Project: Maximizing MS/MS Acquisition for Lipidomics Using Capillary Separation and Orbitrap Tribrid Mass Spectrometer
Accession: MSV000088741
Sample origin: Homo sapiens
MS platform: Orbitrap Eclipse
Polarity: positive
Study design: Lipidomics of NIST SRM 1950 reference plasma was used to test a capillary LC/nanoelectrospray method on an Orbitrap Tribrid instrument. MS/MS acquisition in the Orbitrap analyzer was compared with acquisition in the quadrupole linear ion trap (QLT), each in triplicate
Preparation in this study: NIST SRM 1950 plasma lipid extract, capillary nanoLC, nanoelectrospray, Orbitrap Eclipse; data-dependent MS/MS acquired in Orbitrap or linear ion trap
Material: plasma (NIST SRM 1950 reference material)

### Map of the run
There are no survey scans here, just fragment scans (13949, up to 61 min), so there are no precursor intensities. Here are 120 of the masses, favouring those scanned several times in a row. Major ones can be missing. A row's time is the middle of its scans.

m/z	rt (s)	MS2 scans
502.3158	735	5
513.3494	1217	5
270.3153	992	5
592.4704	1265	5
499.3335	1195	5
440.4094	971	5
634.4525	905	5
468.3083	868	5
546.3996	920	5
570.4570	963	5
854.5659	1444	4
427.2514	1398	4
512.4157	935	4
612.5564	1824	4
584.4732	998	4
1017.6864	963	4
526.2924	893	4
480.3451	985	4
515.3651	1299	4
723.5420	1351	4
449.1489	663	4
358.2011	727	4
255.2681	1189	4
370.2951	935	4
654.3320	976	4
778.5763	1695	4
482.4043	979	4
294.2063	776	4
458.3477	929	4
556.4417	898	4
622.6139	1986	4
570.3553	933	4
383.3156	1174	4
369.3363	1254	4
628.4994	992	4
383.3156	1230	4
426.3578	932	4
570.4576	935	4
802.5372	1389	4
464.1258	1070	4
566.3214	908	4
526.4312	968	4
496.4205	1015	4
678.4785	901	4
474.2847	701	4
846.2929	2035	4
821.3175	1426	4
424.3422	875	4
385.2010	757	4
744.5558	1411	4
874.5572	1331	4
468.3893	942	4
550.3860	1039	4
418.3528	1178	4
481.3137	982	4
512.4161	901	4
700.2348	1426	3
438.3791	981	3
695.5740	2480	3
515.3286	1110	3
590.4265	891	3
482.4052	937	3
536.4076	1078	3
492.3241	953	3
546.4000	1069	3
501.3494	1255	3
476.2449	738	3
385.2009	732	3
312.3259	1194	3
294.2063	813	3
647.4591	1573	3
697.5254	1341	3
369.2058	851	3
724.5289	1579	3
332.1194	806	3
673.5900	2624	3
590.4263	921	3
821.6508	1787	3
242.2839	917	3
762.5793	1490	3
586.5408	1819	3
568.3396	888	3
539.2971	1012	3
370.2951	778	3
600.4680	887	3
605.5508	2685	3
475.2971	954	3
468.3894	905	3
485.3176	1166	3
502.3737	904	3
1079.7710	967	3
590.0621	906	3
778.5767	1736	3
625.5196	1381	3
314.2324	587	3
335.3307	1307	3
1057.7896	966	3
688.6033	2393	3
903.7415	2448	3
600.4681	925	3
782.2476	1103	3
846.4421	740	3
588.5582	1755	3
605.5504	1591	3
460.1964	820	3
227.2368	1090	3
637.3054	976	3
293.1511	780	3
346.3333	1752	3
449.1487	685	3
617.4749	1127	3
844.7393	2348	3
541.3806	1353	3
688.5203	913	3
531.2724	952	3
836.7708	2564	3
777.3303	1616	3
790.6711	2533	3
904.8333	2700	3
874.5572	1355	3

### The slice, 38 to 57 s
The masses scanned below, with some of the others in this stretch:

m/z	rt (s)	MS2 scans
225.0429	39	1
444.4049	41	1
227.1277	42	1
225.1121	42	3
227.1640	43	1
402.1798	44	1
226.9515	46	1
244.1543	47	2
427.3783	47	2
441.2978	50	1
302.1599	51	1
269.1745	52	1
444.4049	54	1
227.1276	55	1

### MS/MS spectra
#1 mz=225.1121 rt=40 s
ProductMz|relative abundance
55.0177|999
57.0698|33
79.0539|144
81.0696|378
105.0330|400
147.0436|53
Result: Composition C12H17O4+; not identified further.
Peak formulas, by exact mass: 55.0177 = C3H3O+ loss of C9H14O3 | 79.0539 = C6H7+ loss of C6H10O4 | 81.0696 = C6H9+ loss of C6H8O4 | 105.0330 = C7H5O+ loss of C5H12O3 | 147.0436 = C9H7O2+

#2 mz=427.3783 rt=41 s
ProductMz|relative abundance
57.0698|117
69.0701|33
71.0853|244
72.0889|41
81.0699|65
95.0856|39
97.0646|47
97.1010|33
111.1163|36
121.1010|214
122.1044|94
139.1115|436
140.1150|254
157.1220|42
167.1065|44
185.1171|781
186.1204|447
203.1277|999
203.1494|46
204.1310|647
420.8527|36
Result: Likely formula C26H50O4 ([M+H]+, ion C26H51O4+). Likely class: Fatty Acyls.
Ranked candidates for C26H50O4 [M+H]+: bis (2ethylhexyl) sebacate, CCCCC(CC)COC(=O)CCCCCCCCC(=O)OCC(CC)CCCC (0.10) | Dioctyl sebacate, CCCCCCCCOC(=O)CCCCCCCCC(=O)OCCCCCCCC (0.10) | bis(6-methylheptyl) decanedioate, CC(C)CCCCCOC(=O)CCCCCCCCC(=O)OCCCCCC(C)C (0.03) | not listed (0.77)
Peak formulas, by exact mass: 57.0698 = C4H9+ | 71.0853 = C5H11+ | 81.0699 = C6H9+ | 97.0646 = C6H9O+ | 121.1010 = C9H13+ | 139.1115 = C9H15O+ | 157.1220 = C9H17O2+ | 167.1065 = C10H15O2+ | 185.1171 = C10H17O3+ | 203.1277 = C10H19O4+

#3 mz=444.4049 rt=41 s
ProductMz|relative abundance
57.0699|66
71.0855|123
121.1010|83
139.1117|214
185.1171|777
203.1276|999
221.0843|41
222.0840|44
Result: Likely formula C26H50O4 ([M+NH4]+, ion C26H54NO4+). Likely class: Fatty Acyls.
Ranked candidates for C26H50O4 [M+NH4]+: bis (2ethylhexyl) sebacate, CCCCC(CC)COC(=O)CCCCCCCCC(=O)OCC(CC)CCCC (0.22) | Dioctyl sebacate, CCCCCCCCOC(=O)CCCCCCCCC(=O)OCCCCCCCC (0.08) | not listed (0.70)
Peak formulas, by exact mass: 57.0699 = C4H9+ | 71.0855 = C5H11+ | 121.1010 = C9H13+ | 139.1117 = C9H15O+ | 185.1171 = C10H17O3+ | 203.1276 = C10H19O4+

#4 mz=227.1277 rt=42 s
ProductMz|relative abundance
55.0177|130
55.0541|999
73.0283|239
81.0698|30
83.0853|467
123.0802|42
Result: Composition C12H19O4+; not identified further.
Peak formulas, by exact mass: 55.0177 = C3H3O+ loss of C9H16O3 | 55.0541 = C4H7+ loss of C8H12O4 | 73.0283 = C3H5O2+ loss of C9H14O2 | 83.0853 = C6H11+ loss of C6H8O4 | 123.0802 = C8H11O+ loss of C4H8O3

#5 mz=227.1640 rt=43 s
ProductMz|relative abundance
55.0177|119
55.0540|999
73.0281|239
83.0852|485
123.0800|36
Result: Composition C13H23O3+; not identified further.
Peak formulas, by exact mass: 55.0177 = C3H3O+ loss of C10H20O2 | 55.0540 = C4H7+ loss of C9H16O3 | 73.0281 = C3H5O2+ loss of C10H18O | 83.0852 = C6H11+ loss of C7H12O3

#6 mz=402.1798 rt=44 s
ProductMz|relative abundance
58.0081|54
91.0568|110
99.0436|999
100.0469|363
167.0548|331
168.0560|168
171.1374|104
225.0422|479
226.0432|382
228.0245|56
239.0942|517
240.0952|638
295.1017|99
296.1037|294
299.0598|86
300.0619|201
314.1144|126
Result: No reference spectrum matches. No formula scored well. Fragments with one fitting formula: 171.1374 C10H19O2+, 99.0436 C5H7O2+.

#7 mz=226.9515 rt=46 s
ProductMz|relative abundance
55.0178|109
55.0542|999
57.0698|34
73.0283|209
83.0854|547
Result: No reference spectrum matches. No formula scored well.

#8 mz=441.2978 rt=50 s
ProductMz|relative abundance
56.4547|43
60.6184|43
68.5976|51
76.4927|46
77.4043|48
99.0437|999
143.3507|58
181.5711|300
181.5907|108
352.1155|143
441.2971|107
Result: [M+Na]+ of C26H42O4, probably Maxacalcitol, C=C1C(=CC=C2CCCC3(C)C2CCC3C(C)OCCC(C)(C)O)CC(O)CC1O. Likely class: Steroids and steroid derivatives. A better scan would help confirm this.
Ranked candidates for C26H42O4 [M+Na]+: Maxacalcitol, C=C1C(=CC=C2CCCC3(C)C2CCC3C(C)OCCC(C)(C)O)CC(O)CC1O (0.86) | not listed (0.14)
Peak formulas, by exact mass: 99.0437 = C5H7O2+ | 441.2971 = C26H42NaO4+ (precursor)

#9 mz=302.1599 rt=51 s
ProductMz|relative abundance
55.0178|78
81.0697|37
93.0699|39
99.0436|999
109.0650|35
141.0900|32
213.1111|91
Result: Composition C14H24NO6+; not identified further.
Peak formulas, by exact mass: 55.0178 = C3H3O+ | 99.0436 = C5H7O2+ | 213.1111 = C11H17O4+ loss of C3H7NO2

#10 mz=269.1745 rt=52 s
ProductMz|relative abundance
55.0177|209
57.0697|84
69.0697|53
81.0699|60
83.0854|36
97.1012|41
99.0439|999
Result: Composition C15H25O4+; not identified further.
Peak formulas, by exact mass: 55.0177 = C3H3O+ | 57.0697 = C4H9+ | 69.0697 = C5H9+ | 81.0699 = C6H9+ loss of C9H16O4 | 97.1012 = C7H13+ loss of C8H12O4 | 99.0439 = C5H7O2+ loss of C10H18O2

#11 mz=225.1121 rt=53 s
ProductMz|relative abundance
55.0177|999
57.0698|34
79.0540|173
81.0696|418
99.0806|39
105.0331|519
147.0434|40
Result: Composition C12H17O4+; not identified further.
Peak formulas, by exact mass: 55.0177 = C3H3O+ loss of C9H14O3 | 79.0540 = C6H7+ loss of C6H10O4 | 81.0696 = C6H9+ loss of C6H8O4 | 105.0331 = C7H5O+ loss of C5H12O3 | 147.0434 = C9H7O2+

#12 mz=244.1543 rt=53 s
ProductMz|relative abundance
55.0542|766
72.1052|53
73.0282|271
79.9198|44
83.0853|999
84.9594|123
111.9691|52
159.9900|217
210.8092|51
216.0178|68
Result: Tentatively 1,6-Bis(acryloyloxy)hexane, C=CC(=O)OCCCCCCOC(=O)C=C or a related isomer (C12H18O4, [M+NH4]+).
Ranked candidates for C12H18O4 [M+NH4]+: 1,6-Bis(acryloyloxy)hexane, C=CC(=O)OCCCCCCOC(=O)C=C (0.34) | (3-methyl-5-prop-2-enoyloxypentyl) prop-2-enoate, C=CC(=O)OCCC(C)CCOC(=O)C=C (0.04) | 5-prop-2-enoyloxyhexyl prop-2-enoate, C=CC(=O)OCCCCC(C)OC(=O)C=C (0.04) | not listed (0.58)
Peak formulas, by exact mass: 55.0542 = C4H7+ loss of C8H15NO4 | 73.0282 = C3H5O2+ loss of C9H17NO2 | 83.0853 = C6H11+ loss of C6H11NO4

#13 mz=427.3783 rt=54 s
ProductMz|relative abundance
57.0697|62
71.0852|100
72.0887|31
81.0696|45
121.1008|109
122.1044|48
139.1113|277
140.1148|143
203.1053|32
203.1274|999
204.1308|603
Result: Likely formula C26H50O4 ([M+H]+, ion C26H51O4+).
Peak formulas, by exact mass: 57.0697 = C4H9+ | 71.0852 = C5H11+ | 81.0696 = C6H9+ | 121.1008 = C9H13+ | 139.1113 = C9H15O+ | 203.1274 = C10H19O4+

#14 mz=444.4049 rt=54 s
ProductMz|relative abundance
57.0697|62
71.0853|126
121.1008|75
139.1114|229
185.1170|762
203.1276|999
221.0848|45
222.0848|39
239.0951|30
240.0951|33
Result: Composition C26H54NO4+; not identified further.
Peak formulas, by exact mass: 57.0697 = C4H9+ | 71.0853 = C5H11+ | 121.1008 = C9H13+ | 139.1114 = C9H15O+ | 185.1170 = C10H17O3+ | 203.1276 = C10H19O4+

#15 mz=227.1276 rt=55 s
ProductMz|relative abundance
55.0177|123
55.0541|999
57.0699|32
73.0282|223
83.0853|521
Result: Likely formula C12H18O4 ([M+H]+, ion C12H19O4+).
Ranked candidates for C12H18O4 [M+H]+: 1,6-Bis(acryloyloxy)hexane, C=CC(=O)OCCCCCCOC(=O)C=C (0.49) | (3-methyl-5-prop-2-enoyloxypentyl) prop-2-enoate, C=CC(=O)OCCC(C)CCOC(=O)C=C (0.07) | 2-prop-2-enoyloxyhexyl prop-2-enoate, C=CC(=O)OCC(CCCC)OC(=O)C=C (0.04) | 5-prop-2-enoyloxyhexyl prop-2-enoate, C=CC(=O)OCCCCC(C)OC(=O)C=C (0.04) | not listed (0.36)
Peak formulas, by exact mass: 55.0177 = C3H3O+ loss of C9H16O3 | 55.0541 = C4H7+ loss of C8H12O4 | 73.0282 = C3H5O2+ loss of C9H14O2 | 83.0853 = C6H11+ loss of C6H8O4

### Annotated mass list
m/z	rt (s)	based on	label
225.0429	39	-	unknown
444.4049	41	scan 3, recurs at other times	probably C26H50O4 [M+NH4]+ (perhaps background, or a peak's tail)
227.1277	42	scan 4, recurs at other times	C12H19O4+ (perhaps background, or a peak's tail)
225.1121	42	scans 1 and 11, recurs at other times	C12H17O4+ (perhaps background, or a peak's tail)
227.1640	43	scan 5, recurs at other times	C13H23O3+ (perhaps background, or a peak's tail)
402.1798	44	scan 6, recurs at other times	unknown (perhaps background, or a peak's tail)
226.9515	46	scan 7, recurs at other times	unknown (perhaps background, or a peak's tail)
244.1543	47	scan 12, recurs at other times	tentatively 1,6-Bis(acryloyloxy)hexane or an isomer, C12H18O4 [M+NH4]+, usually a lab contaminant (perhaps background, or a peak's tail)
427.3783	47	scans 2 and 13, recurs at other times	probably C26H50O4 [M+H]+ (perhaps background, or a peak's tail)
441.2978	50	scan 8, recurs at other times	likely Maxacalcitol, C26H42O4 [M+Na]+ (perhaps background, or a peak's tail)
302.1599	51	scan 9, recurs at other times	C14H24NO6+ (perhaps background, or a peak's tail)
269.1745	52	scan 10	C15H25O4+
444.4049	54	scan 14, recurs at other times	C26H54NO4+ (perhaps background, or a peak's tail)
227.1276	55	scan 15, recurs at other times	probably C12H18O4 [M+H]+ (perhaps background, or a peak's tail)